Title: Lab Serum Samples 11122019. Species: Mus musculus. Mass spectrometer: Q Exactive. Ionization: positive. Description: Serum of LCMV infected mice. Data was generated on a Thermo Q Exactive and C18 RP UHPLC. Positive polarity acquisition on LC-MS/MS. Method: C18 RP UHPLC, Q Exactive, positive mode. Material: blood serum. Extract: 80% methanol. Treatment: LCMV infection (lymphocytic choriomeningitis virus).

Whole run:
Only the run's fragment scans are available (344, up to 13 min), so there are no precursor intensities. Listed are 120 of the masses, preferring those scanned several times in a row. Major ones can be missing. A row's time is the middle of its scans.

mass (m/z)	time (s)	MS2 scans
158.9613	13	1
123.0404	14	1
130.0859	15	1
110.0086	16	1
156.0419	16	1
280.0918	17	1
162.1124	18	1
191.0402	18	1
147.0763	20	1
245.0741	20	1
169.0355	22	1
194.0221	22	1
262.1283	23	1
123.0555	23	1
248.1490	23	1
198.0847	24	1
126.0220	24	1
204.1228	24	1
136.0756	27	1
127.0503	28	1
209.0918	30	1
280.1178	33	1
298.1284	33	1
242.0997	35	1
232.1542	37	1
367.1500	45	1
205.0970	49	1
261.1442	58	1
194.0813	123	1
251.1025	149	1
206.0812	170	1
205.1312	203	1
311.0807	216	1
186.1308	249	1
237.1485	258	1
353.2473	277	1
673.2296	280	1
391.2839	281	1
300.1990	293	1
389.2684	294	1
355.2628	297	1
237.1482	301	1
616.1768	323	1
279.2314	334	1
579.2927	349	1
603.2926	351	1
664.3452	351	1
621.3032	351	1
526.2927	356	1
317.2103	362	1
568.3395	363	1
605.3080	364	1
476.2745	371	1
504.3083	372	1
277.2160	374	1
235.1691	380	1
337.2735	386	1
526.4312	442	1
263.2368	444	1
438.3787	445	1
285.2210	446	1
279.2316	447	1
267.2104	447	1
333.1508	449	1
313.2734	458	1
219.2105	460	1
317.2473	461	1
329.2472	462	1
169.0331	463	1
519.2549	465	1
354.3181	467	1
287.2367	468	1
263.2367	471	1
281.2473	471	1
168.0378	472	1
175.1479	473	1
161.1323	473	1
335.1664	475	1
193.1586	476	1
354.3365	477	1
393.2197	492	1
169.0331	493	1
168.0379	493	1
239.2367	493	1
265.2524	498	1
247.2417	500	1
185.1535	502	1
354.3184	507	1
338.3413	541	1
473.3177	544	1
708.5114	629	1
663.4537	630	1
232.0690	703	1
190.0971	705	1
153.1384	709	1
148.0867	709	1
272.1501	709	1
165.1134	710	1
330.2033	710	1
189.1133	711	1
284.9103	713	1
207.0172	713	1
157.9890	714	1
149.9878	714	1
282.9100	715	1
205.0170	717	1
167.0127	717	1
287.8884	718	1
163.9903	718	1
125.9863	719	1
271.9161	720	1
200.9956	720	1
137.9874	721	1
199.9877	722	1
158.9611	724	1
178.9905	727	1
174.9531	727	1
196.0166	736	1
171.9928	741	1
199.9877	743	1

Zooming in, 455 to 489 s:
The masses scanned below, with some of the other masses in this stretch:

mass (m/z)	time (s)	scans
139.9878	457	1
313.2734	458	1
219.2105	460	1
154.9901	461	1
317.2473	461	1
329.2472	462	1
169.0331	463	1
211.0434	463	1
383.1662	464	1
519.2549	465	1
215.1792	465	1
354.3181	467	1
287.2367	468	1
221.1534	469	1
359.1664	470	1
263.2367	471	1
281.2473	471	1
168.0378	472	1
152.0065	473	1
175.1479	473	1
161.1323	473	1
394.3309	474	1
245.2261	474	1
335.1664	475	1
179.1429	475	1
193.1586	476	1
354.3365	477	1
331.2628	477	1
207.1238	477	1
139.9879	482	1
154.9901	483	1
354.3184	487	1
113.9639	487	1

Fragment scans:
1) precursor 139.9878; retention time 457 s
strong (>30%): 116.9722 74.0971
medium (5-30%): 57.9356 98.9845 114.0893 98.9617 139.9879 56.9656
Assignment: Reads as inorganic or metal-containing ion. A better scan would help confirm this.

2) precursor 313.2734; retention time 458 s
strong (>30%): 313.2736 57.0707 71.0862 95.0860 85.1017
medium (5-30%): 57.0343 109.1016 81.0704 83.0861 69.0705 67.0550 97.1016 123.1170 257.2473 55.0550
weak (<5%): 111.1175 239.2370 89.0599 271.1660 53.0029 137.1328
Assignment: Tentatively the lipid MG 16:0 (C19H38O4, [M+H-H2O]+).
Fragment ions: 313.2736 C19H37O3+ (precursor) | 257.2473 C16H33O2+ (loss of C3H4O) | 239.2370 C16H31O+ (loss of C3H6O2) | 123.1170 C9H15+ (loss of C10H22O3) | 111.1175 C8H15+ | 109.1016 C8H13+ | 97.1016 C7H13+ | 95.0860 C7H11+ | 85.1017 C6H13+ | 83.0861 C6H11+ | 81.0704 C6H9+ | 71.0862 C5H11+ | 69.0705 C5H9+ | 67.0550 C5H7+ | 57.0707 C4H9+ | 57.0343 C3H5O+ | 55.0550 C4H7+

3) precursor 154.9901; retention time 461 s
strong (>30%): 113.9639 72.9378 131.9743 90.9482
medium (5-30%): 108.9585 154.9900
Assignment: Reads as inorganic or metal-containing ion.

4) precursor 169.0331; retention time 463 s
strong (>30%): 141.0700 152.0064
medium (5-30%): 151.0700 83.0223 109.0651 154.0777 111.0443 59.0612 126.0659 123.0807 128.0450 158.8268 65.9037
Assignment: Best ion formula, uncertain: C3H6N4NaO3+.

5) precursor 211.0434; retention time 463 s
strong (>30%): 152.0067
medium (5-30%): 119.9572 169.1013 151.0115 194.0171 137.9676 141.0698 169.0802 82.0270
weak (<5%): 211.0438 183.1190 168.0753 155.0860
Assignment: Formula candidates: C6H16BrN2O+, score 0.09. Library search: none.

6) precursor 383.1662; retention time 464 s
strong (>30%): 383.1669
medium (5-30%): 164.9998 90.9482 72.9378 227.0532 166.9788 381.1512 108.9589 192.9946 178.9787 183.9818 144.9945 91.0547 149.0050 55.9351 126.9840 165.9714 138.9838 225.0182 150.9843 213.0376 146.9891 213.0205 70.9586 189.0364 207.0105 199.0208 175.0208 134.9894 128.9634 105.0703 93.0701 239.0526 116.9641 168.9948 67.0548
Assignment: Likely iron adduct ion: FeC14H35N2O4S+.

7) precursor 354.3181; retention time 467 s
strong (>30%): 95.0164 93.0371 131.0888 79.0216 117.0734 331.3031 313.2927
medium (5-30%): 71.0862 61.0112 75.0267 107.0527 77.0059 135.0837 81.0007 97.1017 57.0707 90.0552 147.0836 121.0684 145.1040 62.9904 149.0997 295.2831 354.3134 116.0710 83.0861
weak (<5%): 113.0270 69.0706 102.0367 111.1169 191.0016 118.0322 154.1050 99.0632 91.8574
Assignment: Small ions: 116.0710 C5H10NO2+, 97.1017 C7H13+, 90.0552 C3H8NO2+, 83.0861 C6H11+. No confident formula. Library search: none.

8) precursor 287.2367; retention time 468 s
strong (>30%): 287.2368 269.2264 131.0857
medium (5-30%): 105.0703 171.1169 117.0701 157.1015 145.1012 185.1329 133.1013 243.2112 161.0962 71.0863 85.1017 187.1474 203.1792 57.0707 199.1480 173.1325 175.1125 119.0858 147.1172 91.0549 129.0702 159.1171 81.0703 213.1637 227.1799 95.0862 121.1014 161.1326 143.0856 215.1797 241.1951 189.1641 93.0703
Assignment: Ion C20H31O+, likely [M+H-H2O]+ of C20H32O2; structure open.
Fragment ions: 287.2368 C20H31O+ (precursor) | 269.2264 C20H29+ (loss of H2O) | 243.2112 C18H27+ (loss of C2H4O) | 241.1951 C18H25+ (loss of C2H6O) | 227.1799 C17H23+ (loss of C3H8O) | 215.1797 C16H23+ (loss of C4H8O) | 213.1637 C16H21+ (loss of C4H10O) | 203.1792 C15H23+ (loss of C5H8O) | 199.1480 C15H19+ (loss of C5H12O) | 189.1641 C14H21+ (loss of C6H10O) | 187.1474 C14H19+ (loss of C6H12O) | 185.1329 C14H17+ (loss of C6H14O) | 175.1125 C12H15O+ (loss of C8H16) | 173.1325 C13H17+ (loss of C7H14O) | 171.1169 C13H15+ (loss of C7H16O) | 161.1326 C12H17+ (loss of C8H14O) | 161.0962 C11H13O+ (loss of C9H18) | 159.1171 C12H15+ (loss of C8H16O) | 157.1015 C12H13+ (loss of C8H18O) | 147.1172 C11H15+ (loss of C9H16O) | 145.1012 C11H13+ (loss of C9H18O) | 143.0856 C11H11+ (loss of C9H20O) | 133.1013 C10H13+ (loss of C10H18O) | 131.0857 C10H11+ (loss of C10H20O) | 129.0702 C10H9+ (loss of C10H22O) | 121.1014 C9H13+ (loss of C11H18O) | 119.0858 C9H11+ (loss of C11H20O) | 117.0701 C9H9+ (loss of C11H22O) | 105.0703 C8H9+ (loss of C12H22O) | 95.0862 C7H11+ (loss of C13H20O) | 93.0703 C7H9+ (loss of C13H22O) | 91.0549 C7H7+ (loss of C13H24O) | 85.1017 C6H13+ | 81.0703 C6H9+ | 71.0863 C5H11+ | 57.0707 C4H9+

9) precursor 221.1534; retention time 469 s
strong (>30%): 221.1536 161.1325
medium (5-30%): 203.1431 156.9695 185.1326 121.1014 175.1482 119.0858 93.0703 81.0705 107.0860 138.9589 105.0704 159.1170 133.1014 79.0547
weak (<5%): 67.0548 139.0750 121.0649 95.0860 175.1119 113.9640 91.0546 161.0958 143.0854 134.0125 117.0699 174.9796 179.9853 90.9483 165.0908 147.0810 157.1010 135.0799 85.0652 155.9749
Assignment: Ion C14H21O2+, likely [M+H]+ of C14H20O2; structure open.
Fragment ions: 221.1536 C14H21O2+ (precursor) | 203.1431 C14H19O+ (loss of H2O) | 185.1326 C14H17+ (loss of 2 H2O) | 175.1482 C13H19+ (loss of CH2O2) | 175.1119 C12H15O+ (loss of C2H6O) | 161.1325 C12H17+ (loss of C2H4O2) | 161.0958 C11H13O+ (loss of C3H8O) | 159.1170 C12H15+ (loss of C2H6O2) | 143.0854 C11H11+ | 139.0750 C8H11O2+ (loss of C6H10) | 133.1014 C10H13+ (loss of C4H8O2) | 121.1014 C9H13+ (loss of C5H8O2) | 121.0649 C8H9O+ (loss of C6H12O) | 119.0858 C9H11+ (loss of C5H10O2) | 117.0699 C9H9+ (loss of C5H12O2) | 107.0860 C8H11+ (loss of C6H10O2) | 105.0704 C8H9+ (loss of C6H12O2) | 95.0860 C7H11+ (loss of C7H10O2) | 93.0703 C7H9+ (loss of C7H12O2) | 91.0546 C7H7+ (loss of C7H14O2) | 81.0705 C6H9+ (loss of C8H12O2) | 79.0547 C6H7+ (loss of C8H14O2) | 67.0548 C5H7+ (loss of C9H14O2)
Ranked candidates for C14H20O2 [M+H]+: C=C1CCCC2(C)CC3OC(=O)CC3CC12 13% | none of these 87%

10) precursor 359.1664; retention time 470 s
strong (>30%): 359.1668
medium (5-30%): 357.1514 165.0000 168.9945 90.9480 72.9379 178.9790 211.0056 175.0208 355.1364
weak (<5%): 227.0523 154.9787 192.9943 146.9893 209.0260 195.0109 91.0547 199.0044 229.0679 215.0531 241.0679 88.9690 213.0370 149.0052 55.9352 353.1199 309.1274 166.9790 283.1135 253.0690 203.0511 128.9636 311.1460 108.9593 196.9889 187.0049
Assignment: Likely iron adduct ion: FeC17H34NOCl+. A better scan would help confirm this.

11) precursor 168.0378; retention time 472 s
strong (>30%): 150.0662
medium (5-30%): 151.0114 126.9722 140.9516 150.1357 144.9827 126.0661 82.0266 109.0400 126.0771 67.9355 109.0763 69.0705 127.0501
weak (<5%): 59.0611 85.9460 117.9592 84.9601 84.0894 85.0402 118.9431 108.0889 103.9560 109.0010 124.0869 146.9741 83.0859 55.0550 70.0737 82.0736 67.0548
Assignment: Precursor loses NH3 to 151.0114. No confident formula. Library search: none.

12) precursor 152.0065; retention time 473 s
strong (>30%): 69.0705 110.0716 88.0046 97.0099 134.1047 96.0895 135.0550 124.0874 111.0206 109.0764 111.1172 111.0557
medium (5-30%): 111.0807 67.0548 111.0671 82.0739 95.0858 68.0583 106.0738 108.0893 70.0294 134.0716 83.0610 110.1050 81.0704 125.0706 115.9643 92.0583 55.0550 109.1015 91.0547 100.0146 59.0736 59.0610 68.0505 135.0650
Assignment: Best ion formula, uncertain: C3H3N3NaO3+. Another ion of the same compound would help confirm this. Much of the strong signal is not assigned to this ion.

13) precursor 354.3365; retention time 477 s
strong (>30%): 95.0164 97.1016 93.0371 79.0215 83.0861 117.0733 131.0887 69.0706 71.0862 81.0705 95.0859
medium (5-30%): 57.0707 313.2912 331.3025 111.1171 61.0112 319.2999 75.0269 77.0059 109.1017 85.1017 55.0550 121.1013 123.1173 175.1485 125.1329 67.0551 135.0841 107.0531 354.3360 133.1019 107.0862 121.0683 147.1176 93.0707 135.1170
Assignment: Best ion formula, uncertain: C22H44NO2+.
Fragment ions: 354.3360 C22H44NO2+ (precursor) | 319.2999 C22H39O+ (loss of H2O + NH3) | 175.1485 C13H19+ | 147.1176 C11H15+ | 135.1170 C10H15+ | 133.1019 C10H13+ | 125.1329 C9H17+ | 123.1173 C9H15+ | 121.1013 C9H13+ | 111.1171 C8H15+ | 109.1017 C8H13+ | 107.0862 C8H11+ | 97.1016 C7H13+ | 95.0859 C7H11+ | 93.0707 C7H9+ | 85.1017 C6H13+ | 83.0861 C6H11+ | 81.0705 C6H9+ | 71.0862 C5H11+ | 69.0706 C5H9+ | 67.0551 C5H7+ | 57.0707 C4H9+ | 55.0550 C4H7+

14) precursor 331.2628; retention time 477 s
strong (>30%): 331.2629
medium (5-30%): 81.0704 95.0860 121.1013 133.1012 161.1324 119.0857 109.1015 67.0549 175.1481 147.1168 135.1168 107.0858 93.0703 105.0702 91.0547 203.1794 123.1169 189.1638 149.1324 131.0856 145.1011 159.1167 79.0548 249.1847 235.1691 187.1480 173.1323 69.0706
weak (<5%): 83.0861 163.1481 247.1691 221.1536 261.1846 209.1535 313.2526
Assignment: Tentatively the lipid FA 22:4;O (C22H36O3, [M+H-H2O]+).
Fragment ions: 331.2629 C22H35O2+ (precursor) | 313.2526 C22H33O+ (loss of H2O) | 261.1846 C17H25O2+ (loss of C5H10) | 249.1847 C16H25O2+ (loss of C6H10) | 247.1691 C16H23O2+ (loss of C6H12) | 235.1691 C15H23O2+ (loss of C7H12) | 221.1536 C14H21O2+ (loss of C8H14) | 209.1535 C13H21O2+ (loss of C9H14) | 203.1794 C15H23+ (loss of C7H12O2) | 189.1638 C14H21+ (loss of C8H14O2) | 187.1480 C14H19+ (loss of C8H16O2) | 175.1481 C13H19+ (loss of C9H16O2) | 173.1323 C13H17+ (loss of C9H18O2) | 163.1481 C12H19+ (loss of C10H16O2) | 161.1324 C12H17+ (loss of C10H18O2) | 159.1167 C12H15+ (loss of C10H20O2) | 149.1324 C11H17+ (loss of C11H18O2) | 147.1168 C11H15+ (loss of C11H20O2) | 145.1011 C11H13+ (loss of C11H22O2) | 135.1168 C10H15+ (loss of C12H20O2) | 133.1012 C10H13+ (loss of C12H22O2) | 131.0856 C10H11+ | 123.1169 C9H15+ | 121.1013 C9H13+ | 119.0857 C9H11+ | 109.1015 C8H13+ | 107.0858 C8H11+ | 105.0702 C8H9+ | 95.0860 C7H11+ | 93.0703 C7H9+ | 91.0547 C7H7+ | 83.0861 C6H11+ | 81.0704 C6H9+ | 79.0548 C6H7+ | 69.0706 C5H9+ | 67.0549 C5H7+

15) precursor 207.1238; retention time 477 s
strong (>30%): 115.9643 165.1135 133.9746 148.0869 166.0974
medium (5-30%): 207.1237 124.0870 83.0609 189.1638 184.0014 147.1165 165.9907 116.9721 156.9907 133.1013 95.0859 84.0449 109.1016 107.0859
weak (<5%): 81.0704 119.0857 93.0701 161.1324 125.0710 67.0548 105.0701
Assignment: Ion formula C10H15N4O+; adduct and structure open.
Fragment ions: 207.1237 C10H15N4O+ (precursor) | 166.0974 C8H12N3O+ (loss of C2H3N) | 165.1135 C8H13N4+ (loss of C2H2O) | 148.0869 C8H10N3+ (loss of C2H5NO) | 124.0870 C6H10N3+ (loss of C4H5NO) | 109.1016 C8H13+ (loss of C2H2N4O) | 107.0859 C8H11+ (loss of C2H4N4O) | 95.0859 C7H11+ (loss of C3H4N4O) | 84.0449 C4H6NO+ (loss of C6H9N3) | 83.0609 C4H7N2+ (loss of C6H8N2O) | 81.0704 C6H9+ (loss of C4H6N4O)

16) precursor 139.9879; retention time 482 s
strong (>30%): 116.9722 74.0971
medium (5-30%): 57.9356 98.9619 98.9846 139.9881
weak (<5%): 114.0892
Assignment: Reads as inorganic or metal-containing ion. A better scan would help confirm this.

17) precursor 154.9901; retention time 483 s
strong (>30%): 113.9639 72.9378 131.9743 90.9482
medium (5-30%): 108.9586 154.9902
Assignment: Reads as inorganic or metal-containing ion.

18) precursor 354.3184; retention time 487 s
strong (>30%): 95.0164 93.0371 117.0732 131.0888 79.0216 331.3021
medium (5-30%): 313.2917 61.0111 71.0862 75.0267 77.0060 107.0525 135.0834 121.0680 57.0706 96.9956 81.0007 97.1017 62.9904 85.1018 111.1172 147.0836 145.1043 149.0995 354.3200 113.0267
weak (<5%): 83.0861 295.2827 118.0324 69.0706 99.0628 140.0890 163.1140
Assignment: Small ions: 111.1172 C8H15+, 97.1017 C7H13+, 85.1018 C6H13+. No confident formula. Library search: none.

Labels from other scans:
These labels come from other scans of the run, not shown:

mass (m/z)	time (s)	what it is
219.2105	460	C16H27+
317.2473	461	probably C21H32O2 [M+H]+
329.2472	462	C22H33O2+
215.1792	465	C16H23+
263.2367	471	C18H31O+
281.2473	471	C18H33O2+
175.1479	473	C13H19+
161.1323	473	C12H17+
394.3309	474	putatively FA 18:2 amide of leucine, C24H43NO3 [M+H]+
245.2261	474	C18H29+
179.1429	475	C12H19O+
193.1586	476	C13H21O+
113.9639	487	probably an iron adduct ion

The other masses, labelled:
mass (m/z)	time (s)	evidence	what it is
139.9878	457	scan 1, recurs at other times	probably an inorganic or metal-containing ion (perhaps background, or a peak's tail)
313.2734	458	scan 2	tentatively MG 16:0, C19H38O4 [M+H-H2O]+
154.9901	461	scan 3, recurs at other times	probably an inorganic or metal-containing ion (perhaps background, or a peak's tail)
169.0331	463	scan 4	tentatively C3H6N4NaO3+
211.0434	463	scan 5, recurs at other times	unknown (perhaps background, or a peak's tail)
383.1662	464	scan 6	probably an iron adduct ion
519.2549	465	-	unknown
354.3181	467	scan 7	unknown
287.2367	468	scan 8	probably C20H32O2 [M+H-H2O]+
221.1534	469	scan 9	probably C14H20O2 [M+H]+
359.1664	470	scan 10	probably an iron adduct ion
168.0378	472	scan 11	unknown
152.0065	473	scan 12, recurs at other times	tentatively C3H3N3NaO3+ (the spectrum may be mixed) (perhaps background, or a peak's tail)
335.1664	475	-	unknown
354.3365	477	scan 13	tentatively C22H44NO2+
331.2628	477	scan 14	tentatively FA 22:4;O, C22H36O3 [M+H-H2O]+
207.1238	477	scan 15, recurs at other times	C10H15N4O+ (perhaps background, or a peak's tail)
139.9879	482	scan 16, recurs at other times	probably an inorganic or metal-containing ion (perhaps background, or a peak's tail)
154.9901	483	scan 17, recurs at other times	probably an inorganic or metal-containing ion (perhaps background, or a peak's tail)
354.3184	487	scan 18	unknown